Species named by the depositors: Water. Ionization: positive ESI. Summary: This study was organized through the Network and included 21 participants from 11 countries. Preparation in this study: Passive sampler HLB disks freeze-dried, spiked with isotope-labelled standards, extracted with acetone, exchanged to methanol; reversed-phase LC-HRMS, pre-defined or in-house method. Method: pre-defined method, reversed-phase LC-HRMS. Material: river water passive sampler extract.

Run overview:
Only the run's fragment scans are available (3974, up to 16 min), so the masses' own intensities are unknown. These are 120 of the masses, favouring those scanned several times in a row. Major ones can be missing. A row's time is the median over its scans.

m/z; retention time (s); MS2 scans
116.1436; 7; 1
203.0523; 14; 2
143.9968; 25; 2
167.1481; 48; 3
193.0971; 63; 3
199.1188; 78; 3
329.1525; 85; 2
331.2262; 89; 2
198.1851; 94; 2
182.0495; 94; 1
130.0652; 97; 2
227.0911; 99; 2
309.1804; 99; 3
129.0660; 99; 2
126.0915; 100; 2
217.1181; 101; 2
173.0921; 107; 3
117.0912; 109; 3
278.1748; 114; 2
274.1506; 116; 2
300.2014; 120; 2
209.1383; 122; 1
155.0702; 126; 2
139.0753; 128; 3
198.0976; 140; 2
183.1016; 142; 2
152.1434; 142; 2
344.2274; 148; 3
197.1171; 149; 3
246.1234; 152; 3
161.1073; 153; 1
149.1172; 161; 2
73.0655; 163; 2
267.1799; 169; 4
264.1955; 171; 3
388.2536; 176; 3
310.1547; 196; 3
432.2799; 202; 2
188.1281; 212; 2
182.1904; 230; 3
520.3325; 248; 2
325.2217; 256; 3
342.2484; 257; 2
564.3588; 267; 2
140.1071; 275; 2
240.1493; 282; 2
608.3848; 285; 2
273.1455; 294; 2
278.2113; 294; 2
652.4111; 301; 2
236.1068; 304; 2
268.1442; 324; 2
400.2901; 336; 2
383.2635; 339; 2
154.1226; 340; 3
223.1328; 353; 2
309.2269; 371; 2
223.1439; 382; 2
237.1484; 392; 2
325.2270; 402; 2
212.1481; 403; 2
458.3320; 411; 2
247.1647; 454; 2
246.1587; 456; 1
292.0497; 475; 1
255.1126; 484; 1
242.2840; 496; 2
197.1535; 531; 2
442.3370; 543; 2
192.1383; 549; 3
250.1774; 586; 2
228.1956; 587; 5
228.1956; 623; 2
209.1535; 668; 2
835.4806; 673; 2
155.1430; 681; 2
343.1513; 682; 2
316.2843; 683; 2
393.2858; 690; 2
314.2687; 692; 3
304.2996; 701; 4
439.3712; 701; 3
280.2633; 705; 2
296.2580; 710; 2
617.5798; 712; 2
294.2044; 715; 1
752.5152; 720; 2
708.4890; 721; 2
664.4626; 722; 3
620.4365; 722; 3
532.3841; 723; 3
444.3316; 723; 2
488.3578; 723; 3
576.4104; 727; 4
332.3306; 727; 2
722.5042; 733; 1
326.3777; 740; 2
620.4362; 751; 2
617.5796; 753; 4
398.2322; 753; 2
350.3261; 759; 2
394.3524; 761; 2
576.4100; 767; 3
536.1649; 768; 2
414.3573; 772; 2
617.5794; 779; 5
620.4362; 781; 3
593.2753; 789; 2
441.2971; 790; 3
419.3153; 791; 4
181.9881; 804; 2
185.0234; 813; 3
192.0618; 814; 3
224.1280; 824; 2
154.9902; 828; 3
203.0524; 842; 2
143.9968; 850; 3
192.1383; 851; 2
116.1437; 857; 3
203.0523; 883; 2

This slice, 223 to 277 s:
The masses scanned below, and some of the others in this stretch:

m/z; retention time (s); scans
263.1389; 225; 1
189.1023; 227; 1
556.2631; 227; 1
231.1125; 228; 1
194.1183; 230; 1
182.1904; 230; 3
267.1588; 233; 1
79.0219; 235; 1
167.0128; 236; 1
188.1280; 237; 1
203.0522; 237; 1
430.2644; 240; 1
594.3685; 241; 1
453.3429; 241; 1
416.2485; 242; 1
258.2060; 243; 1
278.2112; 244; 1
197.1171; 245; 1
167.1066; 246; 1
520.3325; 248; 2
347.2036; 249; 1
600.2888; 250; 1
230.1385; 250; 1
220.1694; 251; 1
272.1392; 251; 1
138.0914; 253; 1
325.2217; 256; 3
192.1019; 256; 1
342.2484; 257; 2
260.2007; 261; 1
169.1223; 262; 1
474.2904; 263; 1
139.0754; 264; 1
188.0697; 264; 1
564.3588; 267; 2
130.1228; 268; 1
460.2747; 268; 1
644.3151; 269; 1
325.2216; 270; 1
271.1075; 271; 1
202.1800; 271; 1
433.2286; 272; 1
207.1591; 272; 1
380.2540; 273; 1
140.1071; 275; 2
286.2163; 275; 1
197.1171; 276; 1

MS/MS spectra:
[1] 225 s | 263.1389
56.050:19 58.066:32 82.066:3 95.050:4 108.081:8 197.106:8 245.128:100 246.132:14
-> Composition C14H19N2O3+; not identified further. Confidence 0.95.
Assigned peaks:
- m/z 56.050 C3H6N+
- m/z 58.066 C3H8N+
- m/z 108.081 C7H10N+
- m/z 245.128 C14H17N2O2+

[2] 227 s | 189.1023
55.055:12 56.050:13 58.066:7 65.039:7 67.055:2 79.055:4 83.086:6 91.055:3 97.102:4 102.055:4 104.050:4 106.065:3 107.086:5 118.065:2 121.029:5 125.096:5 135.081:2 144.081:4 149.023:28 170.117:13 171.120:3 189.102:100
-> Best ion formula, uncertain: C11H13N2O+. This spectrum alone may not be enough to confirm it.

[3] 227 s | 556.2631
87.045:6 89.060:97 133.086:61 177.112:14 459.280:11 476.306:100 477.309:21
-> Composition C20H46NO14S+; not identified further. Confidence 0.90.
Assigned peaks:
- m/z 87.045 C4H7O2+
- m/z 89.060 C4H9O2+
- m/z 133.086 C6H13O3+
- m/z 177.112 C8H17O4+
- m/z 459.280 C20H43O11+

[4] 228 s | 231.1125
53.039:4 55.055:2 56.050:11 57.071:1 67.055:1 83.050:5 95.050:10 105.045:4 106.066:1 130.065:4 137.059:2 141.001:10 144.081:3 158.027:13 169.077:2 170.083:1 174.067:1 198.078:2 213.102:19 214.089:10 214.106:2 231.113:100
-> Tentatively 4-acetyl-1,5-dimethyl-2-phenylpyrazol-3-one, CC(=O)c1c(C)n(C)n(-c2ccccc2)c1=O (C13H14N2O2, [M+H]+). Confidence 0.65.
Assigned peaks:
- m/z 53.039 C4H5+
- m/z 55.055 C4H7+
- m/z 56.050 C3H6N+
- m/z 57.071 C4H9+
- m/z 67.055 C5H7+
- m/z 83.050 C5H7O+
- m/z 95.050 C6H7O+
- m/z 105.045 C6H5N2+
- m/z 106.066 C7H8N+
- m/z 130.065 C9H8N+
- m/z 137.059 C8H9O2+
- m/z 144.081 C10H10N+
- m/z 169.077 C11H9N2+
- m/z 198.078 C12H10N2O+•
- m/z 213.102 C13H13N2O+
- m/z 231.113 C13H15N2O2+ (precursor)
Structure candidates for C13H14N2O2 [M+H]+, most likely first:
- 4-acetyl-1,5-dimethyl-2-phenylpyrazol-3-one, CC(=O)c1c(C)n(C)n(-c2ccccc2)c1=O (0.65)
- CC(O)=Cc1c(C)[nH]n(-c2ccccc2)c1=O (0.04)
- something else (0.31)

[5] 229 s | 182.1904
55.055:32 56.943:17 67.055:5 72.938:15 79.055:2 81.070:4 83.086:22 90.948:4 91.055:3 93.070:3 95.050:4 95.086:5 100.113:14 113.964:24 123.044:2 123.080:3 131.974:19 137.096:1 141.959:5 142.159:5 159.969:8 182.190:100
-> Composition C12H24N+; not identified further.

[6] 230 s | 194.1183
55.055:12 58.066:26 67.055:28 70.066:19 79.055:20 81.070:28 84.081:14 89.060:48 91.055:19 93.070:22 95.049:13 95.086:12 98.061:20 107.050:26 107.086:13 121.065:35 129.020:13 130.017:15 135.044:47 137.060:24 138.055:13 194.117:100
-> Losses from the precursor: C3H9N to 135.044. Fragments with one fitting formula: 121.065 C8H9O+, 107.086 C8H11+, 107.050 C7H7O+, 98.061 C5H8NO+, 95.086 C7H11+, 95.049 C6H7O+, 93.070 C7H9+, 91.055 C7H7+, 89.060 C4H9O2+, 84.081 C5H10N+, 81.070 C6H9+, 79.055 C6H7+. Often a marker: 91.055 (benzyl or tropylium), 89.060 (polyethylene glycol unit), 84.081 (lysine or pipecolate immonium); isomers are possible.

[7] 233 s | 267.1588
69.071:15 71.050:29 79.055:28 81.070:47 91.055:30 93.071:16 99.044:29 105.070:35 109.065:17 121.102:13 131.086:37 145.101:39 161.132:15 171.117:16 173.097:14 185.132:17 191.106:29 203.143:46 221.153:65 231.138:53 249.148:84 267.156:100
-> Losses from the precursor: H2O to 249.148, 2 H2O to 231.138, CH2O2 to 221.153, CH2O2 + H2O to 203.143. Fragments with one fitting formula: 145.101 C11H13+, 131.086 C10H11+, 121.102 C9H13+, 109.065 C7H9O+, 105.070 C8H9+, 99.044 C5H7O2+, 93.071 C7H9+, 91.055 C7H7+, 81.070 C6H9+, 71.050 C4H7O+. Often a marker: 91.055 (benzyl or tropylium); isomers are possible.

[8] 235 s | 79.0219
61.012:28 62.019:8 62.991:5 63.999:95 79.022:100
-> Best ion formula, uncertain: C2H7OS+. Confidence 0.90.
Assigned peaks:
- m/z 61.012 C2H5S+
- m/z 62.991 CH3OS+
- m/z 79.022 C2H7OS+ (precursor)
Structure candidates for C2H6OS [M+H]+, most likely first:
- Dimethyl sulfoxide, C[S+](C)[O-] (0.31)
- 2-Mercaptoethanol, OCCS (0.04)
- something else (0.65)

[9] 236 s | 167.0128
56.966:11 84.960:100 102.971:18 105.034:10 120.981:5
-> Reads as inorganic or metal-containing ion. Confidence 0.80.

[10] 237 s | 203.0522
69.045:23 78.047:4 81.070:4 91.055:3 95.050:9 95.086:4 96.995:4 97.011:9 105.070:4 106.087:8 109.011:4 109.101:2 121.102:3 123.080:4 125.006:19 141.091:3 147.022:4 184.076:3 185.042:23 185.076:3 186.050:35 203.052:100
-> Tentatively Diphenylsulfoxide, [O-][S+](c1ccccc1)c1ccccc1 (C12H10OS, [M+H]+). Confidence 0.56.
Assigned peaks:
- m/z 78.047 C6H6+•
- m/z 91.055 C7H7+
- m/z 95.050 C6H7O+
- m/z 97.011 C5H5S+
- m/z 105.070 C8H9+
- m/z 109.011 C6H5S+
- m/z 125.006 C6H5OS+
- m/z 185.042 C12H9S+
- m/z 186.050 C12H10S+•
- m/z 203.052 C12H11OS+ (precursor)
Structure candidates for C12H10OS [M+H]+, most likely first:
- Diphenylsulfoxide, [O-][S+](c1ccccc1)c1ccccc1 (0.56)
- something else (0.44)

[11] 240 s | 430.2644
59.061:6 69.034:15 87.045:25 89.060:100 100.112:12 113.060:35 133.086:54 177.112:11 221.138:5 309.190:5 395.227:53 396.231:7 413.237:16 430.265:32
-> Likely formula C18H36O10 ([M+NH4]+, ion C18H40NO10+). Confidence 0.94.
Assigned peaks:
- m/z 69.034 C4H5O+
- m/z 87.045 C4H7O2+
- m/z 89.060 C4H9O2+
- m/z 113.060 C6H9O2+
- m/z 133.086 C6H13O3+
- m/z 177.112 C8H17O4+
- m/z 221.138 C10H21O5+
- m/z 395.227 C18H35O9+
- m/z 430.265 C18H40NO10+ (precursor)
Structure candidates for C18H36O10 [M+NH4]+, most likely first:
- O=C(O)CCCOCCOCCOCCOCCOCCOCCOCCO (in silico) (0.08)
- COC(=O)CCOCCOCCOCCOCCOCCOCCOCCO (0.08)
- O=CCOCCOCCOCCOCCOCCOCCOCCOCCO (in silico) (0.04)
- something else (0.80)

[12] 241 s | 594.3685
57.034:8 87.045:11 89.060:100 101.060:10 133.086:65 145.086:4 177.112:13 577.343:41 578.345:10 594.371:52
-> Likely formula C25H52O14 ([M+NH4]+, ion C25H56NO14+). Confidence 0.94.
Assigned peaks:
- m/z 57.034 C3H5O+
- m/z 87.045 C4H7O2+
- m/z 89.060 C4H9O2+
- m/z 101.060 C5H9O2+
- m/z 133.086 C6H13O3+
- m/z 145.086 C7H13O3+
- m/z 177.112 C8H17O4+
- m/z 577.343 C25H53O14+
- m/z 594.371 C25H56NO14+ (precursor)
Structure candidates for C25H52O14 [M+NH4]+, most likely first:
- OCCOCCOCCOCCOCCOCCOCC(O)COCCOCCOCCOCCOCCO (in silico) (0.07)
- OCCOCCOCCOCCOCCOCCOCCOCCOCCOCCOCCOCC(O)CO (in silico) (0.05)
- COC(O)COCCOCCOCCOCCOCCOCCOCCOCCOCCOCCOCCO (0.04)
- OCCOCCOCCOCCOCCOCCOCCOCC(O)COCCOCCOCCOCCO (in silico) (0.03)
- something else (0.81)

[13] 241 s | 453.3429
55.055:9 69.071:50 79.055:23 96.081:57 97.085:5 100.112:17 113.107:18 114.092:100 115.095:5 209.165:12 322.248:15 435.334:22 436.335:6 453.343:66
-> Likely O=C1CCCCCNC(=O)CCCCCNC(=O)CCCCCNC(=O)CCCCCN1 (C24H44N4O4, [M+H]+). Confidence 0.75.
Assigned peaks:
- m/z 55.055 C4H7+
- m/z 69.071 C5H9+
- m/z 79.055 C6H7+
- m/z 96.081 C6H10N+
- m/z 100.112 C6H14N+
- m/z 113.107 C6H13N2+
- m/z 114.092 C6H12NO+
- m/z 209.165 C12H21N2O+
- m/z 435.334 C24H43N4O3+
- m/z 453.343 C24H45N4O4+ (precursor)
Structure candidates for C24H44N4O4 [M+H]+, most likely first:
- O=C1CCCCCNC(=O)CCCCCNC(=O)CCCCCNC(=O)CCCCCN1 (0.75)
- something else (0.25)

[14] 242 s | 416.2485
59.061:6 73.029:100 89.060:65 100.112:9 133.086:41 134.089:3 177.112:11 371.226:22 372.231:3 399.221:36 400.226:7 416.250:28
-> Likely formula C17H34O10 ([M+NH4]+, ion C17H38NO10+). Confidence 0.87.
Assigned peaks:
- m/z 73.029 C3H5O2+
- m/z 89.060 C4H9O2+
- m/z 133.086 C6H13O3+
- m/z 177.112 C8H17O4+
- m/z 416.250 C17H38NO10+ (precursor)
Structure candidates for C17H34O10 [M+NH4]+, most likely first:
- O=COCCOCCOCCOCCOCCOCCOCCOCCO (in silico) (0.21)
- something else (0.79)

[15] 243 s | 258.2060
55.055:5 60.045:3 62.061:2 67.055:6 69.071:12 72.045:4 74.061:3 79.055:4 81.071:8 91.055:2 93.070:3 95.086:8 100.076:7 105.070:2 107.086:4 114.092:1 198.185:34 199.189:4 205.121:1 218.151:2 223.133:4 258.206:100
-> Composition C14H28NO3+; not identified further. Confidence 0.99.
Assigned peaks:
- m/z 55.055 C4H7+
- m/z 60.045 C2H6NO+
- m/z 62.061 C2H8NO+
- m/z 67.055 C5H7+
- m/z 69.071 C5H9+
- m/z 72.045 C3H6NO+
- m/z 74.061 C3H8NO+
- m/z 79.055 C6H7+
- m/z 81.071 C6H9+
- m/z 91.055 C7H7+
- m/z 93.070 C7H9+
- m/z 95.086 C7H11+
- m/z 100.076 C5H10NO+
- m/z 105.070 C8H9+
- m/z 107.086 C8H11+
- m/z 198.185 C12H24NO+
- m/z 258.206 C14H28NO3+ (precursor)

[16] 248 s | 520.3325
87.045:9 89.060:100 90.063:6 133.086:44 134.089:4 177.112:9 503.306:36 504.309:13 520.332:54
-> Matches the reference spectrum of undecaethylene glycol. Formula C22H46O12, ion [M+NH4]+, structure C(COCCOCCOCCOCCOCCO)OCCOCCOCCOCCOCCO.
Assigned peaks:
- m/z 87.045 C4H7O2+
- m/z 89.060 C4H9O2+
- m/z 133.086 C6H13O3+
- m/z 177.112 C8H17O4+
- m/z 503.306 C22H47O12+
- m/z 520.332 C22H50NO12+ (precursor)

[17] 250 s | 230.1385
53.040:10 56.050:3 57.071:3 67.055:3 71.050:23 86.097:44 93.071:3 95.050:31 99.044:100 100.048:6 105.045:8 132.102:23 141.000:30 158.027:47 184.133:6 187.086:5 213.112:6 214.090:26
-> Likely formula C11H19NO4 ([M+H]+, ion C11H20NO4+). Confidence 0.91.
Assigned peaks:
- m/z 53.040 C4H5+
- m/z 71.050 C4H7O+
- m/z 86.097 C5H12N+
- m/z 95.050 C6H7O+
- m/z 99.044 C5H7O2+
- m/z 132.102 C6H14NO2+
- m/z 184.133 C10H18NO2+
- m/z 213.112 C11H17O4+
Structure candidates for C11H19NO4 [M+H]+, most likely first:
- 4-methyl-2-(4-oxopentanoylamino)pentanoic acid, CC(=O)CCC(=O)NC(CC(C)C)C(=O)O (0.35)
- something else (0.65)

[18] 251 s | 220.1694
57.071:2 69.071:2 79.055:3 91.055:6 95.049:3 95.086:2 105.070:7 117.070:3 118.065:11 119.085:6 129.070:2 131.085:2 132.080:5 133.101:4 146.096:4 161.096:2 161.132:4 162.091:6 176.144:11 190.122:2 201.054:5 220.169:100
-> Likely formula C14H21NO ([M+H]+, ion C14H22NO+). Confidence 0.84.
Assigned peaks:
- m/z 57.071 C4H9+
- m/z 69.071 C5H9+
- m/z 79.055 C6H7+
- m/z 91.055 C7H7+
- m/z 95.049 C6H7O+
- m/z 95.086 C7H11+
- m/z 105.070 C8H9+
- m/z 117.070 C9H9+
- m/z 118.065 C8H8N+
- m/z 119.085 C9H11+
- m/z 131.085 C10H11+
- m/z 132.080 C9H10N+
- m/z 133.101 C10H13+
- m/z 146.096 C10H12N+
- m/z 161.096 C11H13O+
- m/z 161.132 C12H17+
- m/z 162.091 C10H12NO+
- m/z 176.144 C12H18N+
- m/z 220.169 C14H22NO+ (precursor)

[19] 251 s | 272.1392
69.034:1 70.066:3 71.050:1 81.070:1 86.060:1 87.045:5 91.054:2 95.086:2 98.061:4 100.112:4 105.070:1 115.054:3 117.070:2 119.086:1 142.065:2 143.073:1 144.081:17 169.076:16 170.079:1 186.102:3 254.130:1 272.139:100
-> Best ion formula, uncertain: C15H18N3O2+. Confidence 0.70.
Assigned peaks:
- m/z 69.034 C4H5O+
- m/z 70.066 C4H8N+
- m/z 71.050 C4H7O+
- m/z 81.070 C6H9+
- m/z 86.060 C4H8NO+
- m/z 87.045 C4H7O2+
- m/z 91.054 C7H7+
- m/z 95.086 C7H11+
- m/z 98.061 C5H8NO+
- m/z 105.070 C8H9+
- m/z 115.054 C9H7+
- m/z 117.070 C9H9+
- m/z 119.086 C9H11+
- m/z 142.065 C10H8N+
- m/z 144.081 C10H10N+
- m/z 169.076 C11H9N2+
- m/z 186.102 C11H12N3+
- m/z 254.130 C15H16N3O+
- m/z 272.139 C15H18N3O2+ (precursor)

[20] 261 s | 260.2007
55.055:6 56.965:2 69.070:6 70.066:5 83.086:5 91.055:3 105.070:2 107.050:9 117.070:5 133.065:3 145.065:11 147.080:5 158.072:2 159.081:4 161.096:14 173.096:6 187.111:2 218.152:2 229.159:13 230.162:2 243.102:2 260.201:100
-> Likely formula C17H25NO ([M+H]+, ion C17H26NO+). Confidence 0.94.
Assigned peaks:
- m/z 55.055 C4H7+
- m/z 69.070 C5H9+
- m/z 70.066 C4H8N+
- m/z 83.086 C6H11+
- m/z 91.055 C7H7+
- m/z 105.070 C8H9+
- m/z 107.050 C7H7O+
- m/z 117.070 C9H9+
- m/z 133.065 C9H9O+
- m/z 145.065 C10H9O+
- m/z 147.080 C10H11O+
- m/z 158.072 C11H10O+•
- m/z 159.081 C11H11O+
- m/z 161.096 C11H13O+
- m/z 173.096 C12H13O+
- m/z 187.111 C13H15O+
- m/z 229.159 C16H21O+
- m/z 260.201 C17H26NO+ (precursor)

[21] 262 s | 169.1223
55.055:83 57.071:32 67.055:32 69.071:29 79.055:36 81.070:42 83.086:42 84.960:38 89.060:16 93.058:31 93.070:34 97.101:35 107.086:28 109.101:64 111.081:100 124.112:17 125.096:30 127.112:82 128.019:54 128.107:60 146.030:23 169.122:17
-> Composition C10H17O2+; not identified further. Confidence 1.00.
Assigned peaks:
- m/z 55.055 C4H7+
- m/z 57.071 C4H9+
- m/z 67.055 C5H7+
- m/z 69.071 C5H9+
- m/z 79.055 C6H7+
- m/z 81.070 C6H9+
- m/z 83.086 C6H11+
- m/z 93.070 C7H9+
- m/z 97.101 C7H13+
- m/z 107.086 C8H11+
- m/z 109.101 C8H13+
- m/z 111.081 C7H11O+
- m/z 125.096 C8H13O+
- m/z 127.112 C8H15O+
- m/z 169.122 C10H17O2+ (precursor)

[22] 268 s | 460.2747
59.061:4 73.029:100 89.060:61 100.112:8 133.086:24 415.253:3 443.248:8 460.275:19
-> Likely formula C19H38O11 ([M+NH4]+, ion C19H42NO11+). Confidence 0.95.
Assigned peaks:
- m/z 73.029 C3H5O2+
- m/z 89.060 C4H9O2+
- m/z 133.086 C6H13O3+
- m/z 460.275 C19H42NO11+ (precursor)
Structure candidates for C19H38O11 [M+NH4]+, most likely first:
- O=COCCOCCOCCOCCOCCOCCOCCOCCOCCO (in silico) (0.21)
- something else (0.79)

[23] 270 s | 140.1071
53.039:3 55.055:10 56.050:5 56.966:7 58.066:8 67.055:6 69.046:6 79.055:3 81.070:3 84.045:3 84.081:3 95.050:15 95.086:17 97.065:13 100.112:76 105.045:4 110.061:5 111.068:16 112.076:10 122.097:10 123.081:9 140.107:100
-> Likely formula C8H13NO ([M+H]+, ion C8H14NO+). Confidence 0.75.
Assigned peaks:
- m/z 55.055 C4H7+
- m/z 56.050 C3H6N+
- m/z 58.066 C3H8N+
- m/z 67.055 C5H7+
- m/z 81.070 C6H9+
- m/z 84.045 C4H6NO+
- m/z 84.081 C5H10N+
- m/z 95.050 C6H7O+
- m/z 95.086 C7H11+
- m/z 97.065 C6H9O+
- m/z 110.061 C6H8NO+
- m/z 112.076 C6H10NO+
- m/z 122.097 C8H12N+
- m/z 123.081 C8H11O+
- m/z 140.107 C8H14NO+ (precursor)

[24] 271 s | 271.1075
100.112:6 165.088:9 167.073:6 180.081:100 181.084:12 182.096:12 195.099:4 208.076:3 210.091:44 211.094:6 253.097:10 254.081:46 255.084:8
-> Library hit: 10,11-Dihydro-10,11-dihydroxycarbamazepine; C15H14N2O3; [M+H]+; NC(=O)N1c2ccccc2C(O)C(O)c2ccccc21.
Assigned peaks:
- m/z 180.081 C13H10N+
- m/z 182.096 C13H12N+
- m/z 208.076 C14H10NO+
- m/z 210.091 C14H12NO+
- m/z 253.097 C15H13N2O2+

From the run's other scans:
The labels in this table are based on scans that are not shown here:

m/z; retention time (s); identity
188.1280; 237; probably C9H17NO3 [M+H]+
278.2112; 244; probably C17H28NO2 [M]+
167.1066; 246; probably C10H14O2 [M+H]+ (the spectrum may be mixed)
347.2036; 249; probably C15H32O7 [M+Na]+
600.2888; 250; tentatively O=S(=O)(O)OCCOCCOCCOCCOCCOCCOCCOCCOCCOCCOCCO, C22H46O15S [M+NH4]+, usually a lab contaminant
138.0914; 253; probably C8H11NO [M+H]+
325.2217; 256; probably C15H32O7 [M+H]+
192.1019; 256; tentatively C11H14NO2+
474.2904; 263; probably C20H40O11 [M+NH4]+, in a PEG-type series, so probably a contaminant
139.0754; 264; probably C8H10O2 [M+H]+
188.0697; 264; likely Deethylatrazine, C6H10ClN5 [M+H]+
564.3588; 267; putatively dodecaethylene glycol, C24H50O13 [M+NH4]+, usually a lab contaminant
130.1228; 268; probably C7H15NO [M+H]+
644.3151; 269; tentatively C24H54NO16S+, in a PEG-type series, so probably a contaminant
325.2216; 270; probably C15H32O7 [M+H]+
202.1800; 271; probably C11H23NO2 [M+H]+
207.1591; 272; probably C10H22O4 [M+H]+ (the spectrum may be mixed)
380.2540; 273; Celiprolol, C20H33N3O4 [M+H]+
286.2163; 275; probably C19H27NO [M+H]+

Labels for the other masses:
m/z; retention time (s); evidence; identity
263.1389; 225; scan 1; C14H19N2O3+
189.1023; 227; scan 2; tentatively C11H13N2O+
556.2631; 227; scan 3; C20H46NO14S+, in a PEG-type series, so probably a contaminant
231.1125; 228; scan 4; tentatively 4-acetyl-1,5-dimethyl-2-phenylpyrazol-3-one, C13H14N2O2 [M+H]+
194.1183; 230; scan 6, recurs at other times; unassigned (perhaps background, or a peak's tail)
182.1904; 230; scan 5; probably C12H24N+
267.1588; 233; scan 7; unassigned
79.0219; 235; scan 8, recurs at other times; tentatively C2H7OS+ (perhaps background, or a peak's tail)
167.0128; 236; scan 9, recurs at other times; probably an inorganic or metal-containing ion (perhaps background, or a peak's tail)
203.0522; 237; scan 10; tentatively Diphenylsulfoxide, C12H10OS [M+H]+, usually a lab contaminant
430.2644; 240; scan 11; probably C18H36O10 [M+NH4]+, in a PEG-type series, so probably a contaminant
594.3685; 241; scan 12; probably C25H52O14 [M+NH4]+, in a PEG-type series, so probably a contaminant
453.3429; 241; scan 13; likely O=C1CCCCCNC(=O)CCCCCNC(=O)CCCCCNC(=O)CCCCCN1, C24H44N4O4 [M+H]+, usually a lab contaminant
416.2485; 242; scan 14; probably C17H34O10 [M+NH4]+, in a PEG-type series, so probably a contaminant
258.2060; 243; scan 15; C14H28NO3+
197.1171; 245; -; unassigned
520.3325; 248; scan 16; putatively undecaethylene glycol, C22H46O12 [M+NH4]+, usually a lab contaminant
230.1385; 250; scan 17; probably C11H19NO4 [M+H]+
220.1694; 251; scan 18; probably C14H21NO [M+H]+
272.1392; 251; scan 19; tentatively C15H18N3O2+
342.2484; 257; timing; probably [M+NH4]+ of the molecule that gives 325.2217 (C15H32O7)
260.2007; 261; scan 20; probably C17H25NO [M+H]+
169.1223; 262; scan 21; C10H17O2+
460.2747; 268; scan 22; probably C19H38O11 [M+NH4]+, in a PEG-type series, so probably a contaminant
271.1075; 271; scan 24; putatively 10,11-Dihydro-10,11-dihydroxycarbamazepine, C15H14N2O3 [M+H]+
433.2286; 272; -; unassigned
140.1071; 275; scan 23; probably C8H13NO [M+H]+
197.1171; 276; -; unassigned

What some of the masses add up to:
- At 256 s, 2 masses probably come from one molecule, C15H32O7: 325.2217 [M+H]+ and 342.2484 [M+NH4]+.